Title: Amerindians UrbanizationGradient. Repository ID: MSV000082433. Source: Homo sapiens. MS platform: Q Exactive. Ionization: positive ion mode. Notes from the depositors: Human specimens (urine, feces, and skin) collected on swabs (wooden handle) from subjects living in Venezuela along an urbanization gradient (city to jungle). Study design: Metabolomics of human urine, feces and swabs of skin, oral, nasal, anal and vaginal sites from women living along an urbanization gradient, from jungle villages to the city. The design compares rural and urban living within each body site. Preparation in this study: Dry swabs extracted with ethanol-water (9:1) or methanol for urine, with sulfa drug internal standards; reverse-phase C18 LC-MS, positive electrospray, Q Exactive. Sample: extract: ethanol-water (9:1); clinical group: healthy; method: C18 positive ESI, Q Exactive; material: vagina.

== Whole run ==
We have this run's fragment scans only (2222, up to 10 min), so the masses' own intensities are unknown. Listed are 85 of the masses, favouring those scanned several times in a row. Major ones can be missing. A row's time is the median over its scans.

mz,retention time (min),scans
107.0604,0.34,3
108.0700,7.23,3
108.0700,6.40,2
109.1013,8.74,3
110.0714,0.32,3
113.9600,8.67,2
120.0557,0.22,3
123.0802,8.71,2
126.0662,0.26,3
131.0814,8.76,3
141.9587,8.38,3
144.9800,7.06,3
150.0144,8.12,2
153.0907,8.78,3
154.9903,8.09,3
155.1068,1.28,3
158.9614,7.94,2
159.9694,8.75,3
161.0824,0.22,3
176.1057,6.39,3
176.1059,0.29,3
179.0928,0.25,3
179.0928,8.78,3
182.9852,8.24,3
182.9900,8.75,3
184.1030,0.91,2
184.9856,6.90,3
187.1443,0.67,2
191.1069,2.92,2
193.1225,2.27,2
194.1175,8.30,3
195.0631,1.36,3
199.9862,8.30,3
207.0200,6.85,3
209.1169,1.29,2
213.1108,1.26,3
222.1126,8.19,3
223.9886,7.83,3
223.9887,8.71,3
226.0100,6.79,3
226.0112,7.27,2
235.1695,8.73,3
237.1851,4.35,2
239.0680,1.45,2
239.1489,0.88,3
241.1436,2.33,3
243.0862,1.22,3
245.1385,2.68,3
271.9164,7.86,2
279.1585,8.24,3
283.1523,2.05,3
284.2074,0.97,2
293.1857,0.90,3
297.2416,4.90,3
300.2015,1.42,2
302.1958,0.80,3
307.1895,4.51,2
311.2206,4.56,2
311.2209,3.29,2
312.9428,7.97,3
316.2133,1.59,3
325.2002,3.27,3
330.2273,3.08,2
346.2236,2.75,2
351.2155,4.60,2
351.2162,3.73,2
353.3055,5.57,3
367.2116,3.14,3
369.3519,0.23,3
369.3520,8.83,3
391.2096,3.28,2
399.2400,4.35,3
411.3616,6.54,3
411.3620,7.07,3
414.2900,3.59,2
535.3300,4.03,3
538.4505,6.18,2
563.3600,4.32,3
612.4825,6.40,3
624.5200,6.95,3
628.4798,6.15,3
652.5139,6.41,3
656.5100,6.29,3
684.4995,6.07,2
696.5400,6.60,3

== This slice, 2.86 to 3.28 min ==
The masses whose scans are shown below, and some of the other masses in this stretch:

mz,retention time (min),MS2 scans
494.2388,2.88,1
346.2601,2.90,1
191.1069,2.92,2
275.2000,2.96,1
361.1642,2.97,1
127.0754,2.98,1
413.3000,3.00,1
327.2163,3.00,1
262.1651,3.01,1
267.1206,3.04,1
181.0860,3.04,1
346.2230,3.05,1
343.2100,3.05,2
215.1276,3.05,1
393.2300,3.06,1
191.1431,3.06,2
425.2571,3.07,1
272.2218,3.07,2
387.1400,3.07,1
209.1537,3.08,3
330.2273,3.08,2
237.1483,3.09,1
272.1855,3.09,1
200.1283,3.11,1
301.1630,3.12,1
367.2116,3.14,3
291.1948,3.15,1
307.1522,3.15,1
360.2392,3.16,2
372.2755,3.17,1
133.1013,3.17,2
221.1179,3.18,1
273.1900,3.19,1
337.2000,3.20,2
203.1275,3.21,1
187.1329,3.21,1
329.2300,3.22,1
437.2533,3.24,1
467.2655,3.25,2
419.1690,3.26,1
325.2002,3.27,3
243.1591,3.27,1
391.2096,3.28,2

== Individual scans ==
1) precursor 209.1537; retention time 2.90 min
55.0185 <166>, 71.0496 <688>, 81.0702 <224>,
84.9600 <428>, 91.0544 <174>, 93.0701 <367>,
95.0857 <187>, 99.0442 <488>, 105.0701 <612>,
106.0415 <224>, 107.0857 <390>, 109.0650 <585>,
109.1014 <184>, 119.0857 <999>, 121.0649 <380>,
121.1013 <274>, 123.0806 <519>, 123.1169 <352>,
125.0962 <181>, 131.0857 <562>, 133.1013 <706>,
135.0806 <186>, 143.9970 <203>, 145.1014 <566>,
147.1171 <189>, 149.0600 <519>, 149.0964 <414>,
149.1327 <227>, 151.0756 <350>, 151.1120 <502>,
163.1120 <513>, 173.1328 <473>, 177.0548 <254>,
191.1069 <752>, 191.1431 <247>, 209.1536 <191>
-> Losses from the precursor: H2O to 191.1431, 2 H2O to 173.1328, C2H6O to 163.1120, C2H4O2 to 149.1327. Peaks explained: 145.1014 C11H13+, 131.0857 C10H11+, 119.0857 C9H11+, 109.0650 C7H9O+, 105.0701 C8H9+, 71.0496 C4H7O+. C13H21O2+; most likely C13H20O2 as [M+H]+. No structure assigned. Confidence 0.75.
Chance of each structure for C13H20O2 [M+H]+:
- 0.08 CC(=O)C=CC12OC1(C)CCCC2(C)C
- 0.05 CC(=O)C=CC1C(C)=CC(O)CC1(C)C
- 0.05 CC(=O)C=CC1C(C)=CCC(O)C1(C)C
- 0.82 none of these

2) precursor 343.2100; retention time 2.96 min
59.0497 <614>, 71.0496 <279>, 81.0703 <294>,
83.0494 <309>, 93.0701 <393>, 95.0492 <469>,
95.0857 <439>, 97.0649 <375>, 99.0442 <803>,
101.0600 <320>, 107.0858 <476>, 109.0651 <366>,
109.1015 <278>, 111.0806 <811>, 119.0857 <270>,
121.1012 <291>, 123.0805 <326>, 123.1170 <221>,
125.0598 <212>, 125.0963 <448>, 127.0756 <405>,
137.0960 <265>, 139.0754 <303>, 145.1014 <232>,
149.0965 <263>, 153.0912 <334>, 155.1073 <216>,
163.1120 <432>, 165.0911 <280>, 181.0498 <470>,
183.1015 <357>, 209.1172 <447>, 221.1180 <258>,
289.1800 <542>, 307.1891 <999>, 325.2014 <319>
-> Fragments: 307.1891 C18H27O4+, 111.0806 C7H11O+, 99.0442 C5H7O2+, 59.0497 C3H7O+. C18H31O6+; most likely C18H30O6 as [M+H]+. No structure assigned. Confidence 0.71.

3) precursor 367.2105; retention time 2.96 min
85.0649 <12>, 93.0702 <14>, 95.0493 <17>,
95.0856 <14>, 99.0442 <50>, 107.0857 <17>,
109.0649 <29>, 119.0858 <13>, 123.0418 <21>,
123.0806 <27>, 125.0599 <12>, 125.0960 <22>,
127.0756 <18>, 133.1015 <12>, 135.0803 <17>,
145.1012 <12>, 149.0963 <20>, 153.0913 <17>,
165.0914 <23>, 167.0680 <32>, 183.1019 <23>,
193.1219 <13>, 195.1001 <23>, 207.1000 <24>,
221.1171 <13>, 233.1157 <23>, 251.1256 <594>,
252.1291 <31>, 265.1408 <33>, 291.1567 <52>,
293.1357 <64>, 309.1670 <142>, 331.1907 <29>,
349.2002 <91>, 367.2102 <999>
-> Losses from the precursor: H2O to 349.2002. C18H32NaO6+; most likely C18H32O6 as [M+Na]+. No structure assigned. Another ion of the same compound would help confirm this. Confidence 0.76.

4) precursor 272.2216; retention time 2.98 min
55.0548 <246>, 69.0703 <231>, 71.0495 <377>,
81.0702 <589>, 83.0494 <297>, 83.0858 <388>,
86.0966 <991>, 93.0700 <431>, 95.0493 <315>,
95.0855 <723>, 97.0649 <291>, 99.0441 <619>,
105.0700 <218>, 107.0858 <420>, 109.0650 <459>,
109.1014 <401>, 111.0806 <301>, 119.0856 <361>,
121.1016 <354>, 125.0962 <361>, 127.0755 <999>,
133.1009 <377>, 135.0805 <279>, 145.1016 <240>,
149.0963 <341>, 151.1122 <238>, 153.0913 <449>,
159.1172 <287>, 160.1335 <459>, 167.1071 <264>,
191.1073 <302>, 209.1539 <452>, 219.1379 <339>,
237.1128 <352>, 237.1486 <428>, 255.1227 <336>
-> Peaks explained: 127.0755 C7H11O2+, 99.0441 C5H7O2+, 95.0855 C7H11+, 86.0966 C5H12N+. Ion formula probably C15H30NO3+. Confidence 0.89.

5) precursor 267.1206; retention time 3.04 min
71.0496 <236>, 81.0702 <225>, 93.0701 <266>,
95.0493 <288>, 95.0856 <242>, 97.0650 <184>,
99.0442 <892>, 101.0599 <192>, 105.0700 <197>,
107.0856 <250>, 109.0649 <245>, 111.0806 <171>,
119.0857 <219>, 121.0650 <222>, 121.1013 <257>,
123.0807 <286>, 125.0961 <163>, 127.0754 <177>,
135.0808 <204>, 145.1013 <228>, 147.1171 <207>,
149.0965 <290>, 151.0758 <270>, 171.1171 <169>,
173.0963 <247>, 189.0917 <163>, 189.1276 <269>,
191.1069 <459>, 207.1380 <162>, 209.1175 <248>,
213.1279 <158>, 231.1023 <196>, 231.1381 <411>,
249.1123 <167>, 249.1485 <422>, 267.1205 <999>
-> Fragment formulas: 191.1069 C12H15O2+, 149.0965 C10H13O+, 99.0442 C5H7O2+. C12H20NaO5+; most likely C12H20O5 as [M+Na]+. No structure assigned. Confidence 0.85.

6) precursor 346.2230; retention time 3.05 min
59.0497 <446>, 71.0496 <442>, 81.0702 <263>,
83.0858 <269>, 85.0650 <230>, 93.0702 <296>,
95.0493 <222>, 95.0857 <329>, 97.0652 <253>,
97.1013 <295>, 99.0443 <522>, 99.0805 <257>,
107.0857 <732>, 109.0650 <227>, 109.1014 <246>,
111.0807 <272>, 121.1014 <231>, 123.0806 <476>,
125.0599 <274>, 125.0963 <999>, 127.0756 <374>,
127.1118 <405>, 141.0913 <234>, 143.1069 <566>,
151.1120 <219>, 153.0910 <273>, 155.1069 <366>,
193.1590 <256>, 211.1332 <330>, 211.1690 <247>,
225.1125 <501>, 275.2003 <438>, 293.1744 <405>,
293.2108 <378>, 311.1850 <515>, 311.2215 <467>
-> Losses from the precursor: H2O + NH3 to 311.1850. Assigned ions: 143.1069 C8H15O2+, 107.0857 C8H11+. C17H32NO6+; most likely C17H28O6 as [M+NH4]+. No structure assigned. Confidence 0.85.

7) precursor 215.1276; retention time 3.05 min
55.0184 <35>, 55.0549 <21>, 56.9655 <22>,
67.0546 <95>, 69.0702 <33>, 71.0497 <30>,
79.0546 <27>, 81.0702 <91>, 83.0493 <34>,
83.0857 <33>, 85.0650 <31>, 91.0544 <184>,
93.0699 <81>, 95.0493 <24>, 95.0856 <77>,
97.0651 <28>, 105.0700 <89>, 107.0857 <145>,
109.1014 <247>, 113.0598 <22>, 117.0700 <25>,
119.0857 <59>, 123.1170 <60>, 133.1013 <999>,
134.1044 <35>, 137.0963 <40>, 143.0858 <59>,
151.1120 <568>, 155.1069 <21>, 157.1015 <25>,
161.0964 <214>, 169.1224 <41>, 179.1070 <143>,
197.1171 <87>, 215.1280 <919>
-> Losses from the precursor: 2 H2O to 179.1070, 3 H2O to 161.0964, CH2O2 + H2O to 151.1120. Assigned product ions: 179.1070 C11H15O2+, 161.0964 C11H13O+, 151.1120 C10H15O+, 109.1014 C8H13+, 107.0857 C8H11+, 91.0544 C7H7+. Tentatively the lipid FA 11:2;O2 (C11H18O4, [M+H]+). Confidence 0.60.

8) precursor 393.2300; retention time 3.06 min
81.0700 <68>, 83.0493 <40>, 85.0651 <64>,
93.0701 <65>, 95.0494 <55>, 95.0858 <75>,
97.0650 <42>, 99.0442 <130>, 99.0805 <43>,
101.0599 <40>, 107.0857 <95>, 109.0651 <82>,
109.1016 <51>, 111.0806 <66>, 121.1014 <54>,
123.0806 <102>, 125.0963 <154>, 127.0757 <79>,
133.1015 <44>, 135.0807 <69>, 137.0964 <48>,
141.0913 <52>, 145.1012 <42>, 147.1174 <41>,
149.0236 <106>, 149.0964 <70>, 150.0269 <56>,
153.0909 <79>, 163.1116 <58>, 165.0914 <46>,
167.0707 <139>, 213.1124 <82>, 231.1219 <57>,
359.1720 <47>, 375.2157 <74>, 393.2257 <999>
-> Ion formula probably C22H33O6+. This scan alone may not settle the call. Confidence 0.58.

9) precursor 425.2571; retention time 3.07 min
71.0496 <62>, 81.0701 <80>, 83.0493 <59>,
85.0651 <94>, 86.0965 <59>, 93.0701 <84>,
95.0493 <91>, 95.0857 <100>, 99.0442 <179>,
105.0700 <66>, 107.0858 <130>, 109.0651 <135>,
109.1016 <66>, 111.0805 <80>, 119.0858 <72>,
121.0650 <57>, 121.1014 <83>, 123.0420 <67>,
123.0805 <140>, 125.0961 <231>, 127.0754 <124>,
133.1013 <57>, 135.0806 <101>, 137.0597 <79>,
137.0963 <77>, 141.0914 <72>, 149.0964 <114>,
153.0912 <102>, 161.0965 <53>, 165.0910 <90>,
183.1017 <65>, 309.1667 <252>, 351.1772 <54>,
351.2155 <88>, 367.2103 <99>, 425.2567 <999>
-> Low-mass fragments fit 119.0858 C9H11+, 107.0858 C8H11+, 95.0857 C7H11+, 93.0701 C7H9+, 81.0701 C6H9+. Candidate ion formulas, none certain: C22H38N2O4P+, score 0.15.

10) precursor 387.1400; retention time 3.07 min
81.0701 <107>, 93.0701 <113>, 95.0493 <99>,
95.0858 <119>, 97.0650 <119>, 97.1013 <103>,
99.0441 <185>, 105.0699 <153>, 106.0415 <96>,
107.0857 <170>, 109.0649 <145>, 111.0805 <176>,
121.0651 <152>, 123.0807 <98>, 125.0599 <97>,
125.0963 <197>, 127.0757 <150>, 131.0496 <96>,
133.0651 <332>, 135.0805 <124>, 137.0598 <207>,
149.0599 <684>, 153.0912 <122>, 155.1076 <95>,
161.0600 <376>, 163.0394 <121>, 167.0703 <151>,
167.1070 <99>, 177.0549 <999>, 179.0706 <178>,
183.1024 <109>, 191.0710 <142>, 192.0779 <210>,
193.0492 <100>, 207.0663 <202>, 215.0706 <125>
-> Low-mass fragments fit 107.0857 C8H11+, 105.0699 C8H9+, 95.0858 C7H11+, 93.0701 C7H9+, 81.0701 C6H9+. Candidate ion formulas, none certain: C16H23N2O9+, score 0.32.

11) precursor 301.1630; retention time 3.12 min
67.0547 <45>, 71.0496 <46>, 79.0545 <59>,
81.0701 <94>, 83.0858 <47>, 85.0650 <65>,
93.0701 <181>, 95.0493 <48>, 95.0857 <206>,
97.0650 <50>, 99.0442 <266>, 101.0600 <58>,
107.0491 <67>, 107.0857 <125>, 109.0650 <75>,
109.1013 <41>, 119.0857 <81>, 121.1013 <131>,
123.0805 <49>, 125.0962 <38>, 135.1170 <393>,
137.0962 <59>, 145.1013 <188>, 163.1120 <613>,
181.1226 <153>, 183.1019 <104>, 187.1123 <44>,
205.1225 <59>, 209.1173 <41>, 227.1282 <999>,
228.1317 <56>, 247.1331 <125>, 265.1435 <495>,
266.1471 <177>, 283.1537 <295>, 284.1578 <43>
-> Losses from the precursor: H2O to 283.1537, 2 H2O to 265.1435, 3 H2O to 247.1331. Ion formula probably C15H25O6+. Another ion of the same compound would help confirm this. Confidence 0.79.

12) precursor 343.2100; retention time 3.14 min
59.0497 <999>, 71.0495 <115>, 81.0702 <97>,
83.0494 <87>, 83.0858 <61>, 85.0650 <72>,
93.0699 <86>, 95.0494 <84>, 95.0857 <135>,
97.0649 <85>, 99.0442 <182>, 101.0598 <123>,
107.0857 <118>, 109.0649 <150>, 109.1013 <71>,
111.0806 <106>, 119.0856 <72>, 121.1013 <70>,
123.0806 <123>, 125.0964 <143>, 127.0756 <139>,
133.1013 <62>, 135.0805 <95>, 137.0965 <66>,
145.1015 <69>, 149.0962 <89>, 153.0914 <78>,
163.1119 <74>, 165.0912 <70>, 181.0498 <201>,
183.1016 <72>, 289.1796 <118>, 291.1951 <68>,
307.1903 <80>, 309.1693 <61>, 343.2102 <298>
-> Losses from the precursor: 3 H2O to 289.1796. Assigned ions: 181.0498 C9H9O4+, 59.0497 C3H7O+. Ion formula probably C18H31O6+. Confidence 0.78.

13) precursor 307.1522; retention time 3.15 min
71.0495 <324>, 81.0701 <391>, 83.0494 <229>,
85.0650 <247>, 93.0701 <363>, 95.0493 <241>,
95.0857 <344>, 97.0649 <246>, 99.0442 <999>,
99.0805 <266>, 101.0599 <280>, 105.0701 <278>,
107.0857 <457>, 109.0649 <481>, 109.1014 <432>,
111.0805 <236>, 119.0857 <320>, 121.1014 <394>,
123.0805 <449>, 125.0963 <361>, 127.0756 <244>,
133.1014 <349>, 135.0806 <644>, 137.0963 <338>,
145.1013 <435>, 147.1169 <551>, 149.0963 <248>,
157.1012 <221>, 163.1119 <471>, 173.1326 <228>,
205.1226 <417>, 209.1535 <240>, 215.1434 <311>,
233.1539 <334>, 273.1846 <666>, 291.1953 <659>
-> Peaks explained: 135.0806 C9H11O+, 99.0442 C5H7O2+. C15H24NaO5+; most likely C15H24O5 as [M+Na]+. No structure assigned. Confidence 0.88.

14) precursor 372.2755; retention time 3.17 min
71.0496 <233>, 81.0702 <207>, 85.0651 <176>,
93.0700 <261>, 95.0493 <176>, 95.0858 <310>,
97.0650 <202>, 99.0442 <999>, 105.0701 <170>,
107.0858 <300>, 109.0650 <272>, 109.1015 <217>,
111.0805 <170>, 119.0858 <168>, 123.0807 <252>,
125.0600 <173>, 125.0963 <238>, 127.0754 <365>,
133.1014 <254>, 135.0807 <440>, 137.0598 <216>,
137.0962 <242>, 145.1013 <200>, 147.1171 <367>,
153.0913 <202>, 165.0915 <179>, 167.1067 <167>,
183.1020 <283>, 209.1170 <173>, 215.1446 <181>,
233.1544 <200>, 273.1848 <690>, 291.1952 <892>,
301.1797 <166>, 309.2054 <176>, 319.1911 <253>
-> C20H38NO5+; most likely C20H34O5 as [M+NH4]+. No structure assigned. This scan alone may not settle the call. Confidence 0.76.

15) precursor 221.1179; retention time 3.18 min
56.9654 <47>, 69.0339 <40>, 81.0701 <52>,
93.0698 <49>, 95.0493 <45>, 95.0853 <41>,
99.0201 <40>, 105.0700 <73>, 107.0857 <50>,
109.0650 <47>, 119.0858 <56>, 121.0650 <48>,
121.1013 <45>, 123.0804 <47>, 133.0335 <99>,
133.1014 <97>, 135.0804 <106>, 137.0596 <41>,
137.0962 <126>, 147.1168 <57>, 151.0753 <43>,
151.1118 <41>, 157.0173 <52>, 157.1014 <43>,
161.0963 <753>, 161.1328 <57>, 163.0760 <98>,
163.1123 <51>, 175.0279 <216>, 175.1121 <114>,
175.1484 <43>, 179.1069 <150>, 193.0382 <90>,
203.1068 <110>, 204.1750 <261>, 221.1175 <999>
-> Losses from the precursor: H2O to 203.1068, C2H2O to 179.1069, CH2O2 to 175.1121, C2H4O2 to 161.0963. Fragment formulas: 179.1069 C11H15O2+, 175.1121 C12H15O+, 161.0963 C11H13O+, 137.0962 C9H13O+. C13H17O3+; most likely C13H16O3 as [M+H]+. No structure assigned. Confidence 0.82.
Chance of each structure for C13H16O3 [M+H]+:
- 0.45 CC(=O)C=CC12OC1(C)C=CC(=O)C2(C)C
- 0.06 CC(=O)C=CC12C=CCCC1(C)CC(=O)O2
- 0.04 2-acetyl-5,5,9-trimethyl-1-oxaspiro[3.5]nona-2,8-dien-7-one, CC(=O)C1=CC2(O1)C(C)=CC(=O)CC2(C)C
- 0.45 none of these

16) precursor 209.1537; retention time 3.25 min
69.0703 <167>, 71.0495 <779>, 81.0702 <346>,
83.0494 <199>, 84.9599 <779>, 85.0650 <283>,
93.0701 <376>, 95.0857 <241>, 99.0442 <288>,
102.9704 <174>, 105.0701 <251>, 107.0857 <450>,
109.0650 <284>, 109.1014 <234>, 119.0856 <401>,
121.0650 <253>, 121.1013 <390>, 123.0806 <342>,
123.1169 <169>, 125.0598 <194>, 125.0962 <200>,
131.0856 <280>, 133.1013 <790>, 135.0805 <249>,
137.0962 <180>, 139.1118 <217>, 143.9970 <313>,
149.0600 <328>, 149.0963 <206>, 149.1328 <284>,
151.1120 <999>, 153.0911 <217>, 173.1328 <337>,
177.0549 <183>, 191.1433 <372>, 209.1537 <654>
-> Losses from the precursor: H2O to 191.1433, 2 H2O to 173.1328, C4H8 to 153.0911, C2H4O2 to 149.1328. Fragments: 191.1433 C13H19O+, 151.1120 C10H15O+, 119.0856 C9H11+, 107.0857 C8H11+, 93.0701 C7H9+, 71.0495 C4H7O+. C13H21O2+; most likely C13H20O2 as [M+H]+. No structure assigned. Confidence 0.78.
Chance of each structure for C13H20O2 [M+H]+:
- 0.10 CC(=O)C=CC12OC1(C)CCCC2(C)C
- 0.06 CC(=O)C=CC1C(C)=CC(O)CC1(C)C
- 0.84 none of these

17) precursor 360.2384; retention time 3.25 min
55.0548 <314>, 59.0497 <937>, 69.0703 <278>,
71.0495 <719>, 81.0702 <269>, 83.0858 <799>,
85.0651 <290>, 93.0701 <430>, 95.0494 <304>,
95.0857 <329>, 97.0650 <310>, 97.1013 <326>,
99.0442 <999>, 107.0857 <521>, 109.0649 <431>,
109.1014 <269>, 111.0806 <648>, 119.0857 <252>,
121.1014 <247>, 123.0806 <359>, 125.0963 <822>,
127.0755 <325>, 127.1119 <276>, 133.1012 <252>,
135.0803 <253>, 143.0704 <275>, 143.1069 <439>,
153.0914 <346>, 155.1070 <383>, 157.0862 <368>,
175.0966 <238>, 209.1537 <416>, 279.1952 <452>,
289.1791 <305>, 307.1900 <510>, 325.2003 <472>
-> Losses from the precursor: H2O + NH3 to 325.2003. Fragment formulas: 99.0442 C5H7O2+, 83.0858 C6H11+, 71.0495 C4H7O+, 59.0497 C3H7O+. C18H34NO6+; most likely C18H30O6 as [M+NH4]+. No structure assigned. Confidence 0.82.

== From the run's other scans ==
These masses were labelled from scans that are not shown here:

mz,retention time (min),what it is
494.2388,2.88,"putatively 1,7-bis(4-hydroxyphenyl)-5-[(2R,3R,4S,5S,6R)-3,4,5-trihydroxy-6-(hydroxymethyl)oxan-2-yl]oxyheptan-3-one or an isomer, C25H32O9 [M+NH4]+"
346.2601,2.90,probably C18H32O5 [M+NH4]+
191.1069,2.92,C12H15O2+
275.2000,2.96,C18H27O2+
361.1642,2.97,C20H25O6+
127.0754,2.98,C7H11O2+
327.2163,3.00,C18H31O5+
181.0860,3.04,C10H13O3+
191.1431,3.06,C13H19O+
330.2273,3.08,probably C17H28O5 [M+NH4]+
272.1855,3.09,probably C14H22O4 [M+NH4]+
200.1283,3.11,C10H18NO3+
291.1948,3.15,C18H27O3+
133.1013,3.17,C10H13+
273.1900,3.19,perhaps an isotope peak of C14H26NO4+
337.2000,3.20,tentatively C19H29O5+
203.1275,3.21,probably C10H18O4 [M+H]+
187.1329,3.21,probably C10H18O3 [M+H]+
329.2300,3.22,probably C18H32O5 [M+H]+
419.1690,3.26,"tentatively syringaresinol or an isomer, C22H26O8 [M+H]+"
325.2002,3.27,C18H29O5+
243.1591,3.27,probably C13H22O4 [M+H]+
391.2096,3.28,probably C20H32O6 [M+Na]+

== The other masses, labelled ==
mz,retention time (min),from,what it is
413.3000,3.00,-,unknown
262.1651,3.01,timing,probably [M+NH4]+ of the molecule that gives 267.1206 (C12H20O5)
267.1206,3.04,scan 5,probably C12H20O5 [M+Na]+
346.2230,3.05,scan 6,probably C17H28O6 [M+NH4]+
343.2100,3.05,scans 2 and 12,probably C18H30O6 [M+H]+
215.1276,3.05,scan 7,"tentatively FA 11:2;O2, C11H18O4 [M+H]+"
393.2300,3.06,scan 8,tentatively C22H33O6+
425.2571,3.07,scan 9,unknown
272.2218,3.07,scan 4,tentatively C15H30NO3+
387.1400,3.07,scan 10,unknown
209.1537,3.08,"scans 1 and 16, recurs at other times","probably C13H20O2 [M+H]+ (perhaps background, or a peak's tail)"
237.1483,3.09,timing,probably [M+H-H2O]+ of the molecule that gives 272.1855 (C14H22O4)
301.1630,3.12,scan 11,tentatively C15H25O6+
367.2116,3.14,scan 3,probably C18H32O6 [M+Na]+
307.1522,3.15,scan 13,probably C15H24O5 [M+Na]+
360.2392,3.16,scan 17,probably C18H30O6 [M+NH4]+
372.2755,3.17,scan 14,probably C20H34O5 [M+NH4]+
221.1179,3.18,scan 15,probably C13H16O3 [M+H]+
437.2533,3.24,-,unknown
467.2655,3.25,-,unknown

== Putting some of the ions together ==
- At 3.04 min, 2 masses probably come from one molecule, C12H20O5: 267.1206 [M+Na]+ and 262.1651 [M+NH4]+.
- At 3.09 min, 2 masses probably come from one molecule, C14H22O4: 272.1855 [M+NH4]+ and 237.1483 [M+H-H2O]+.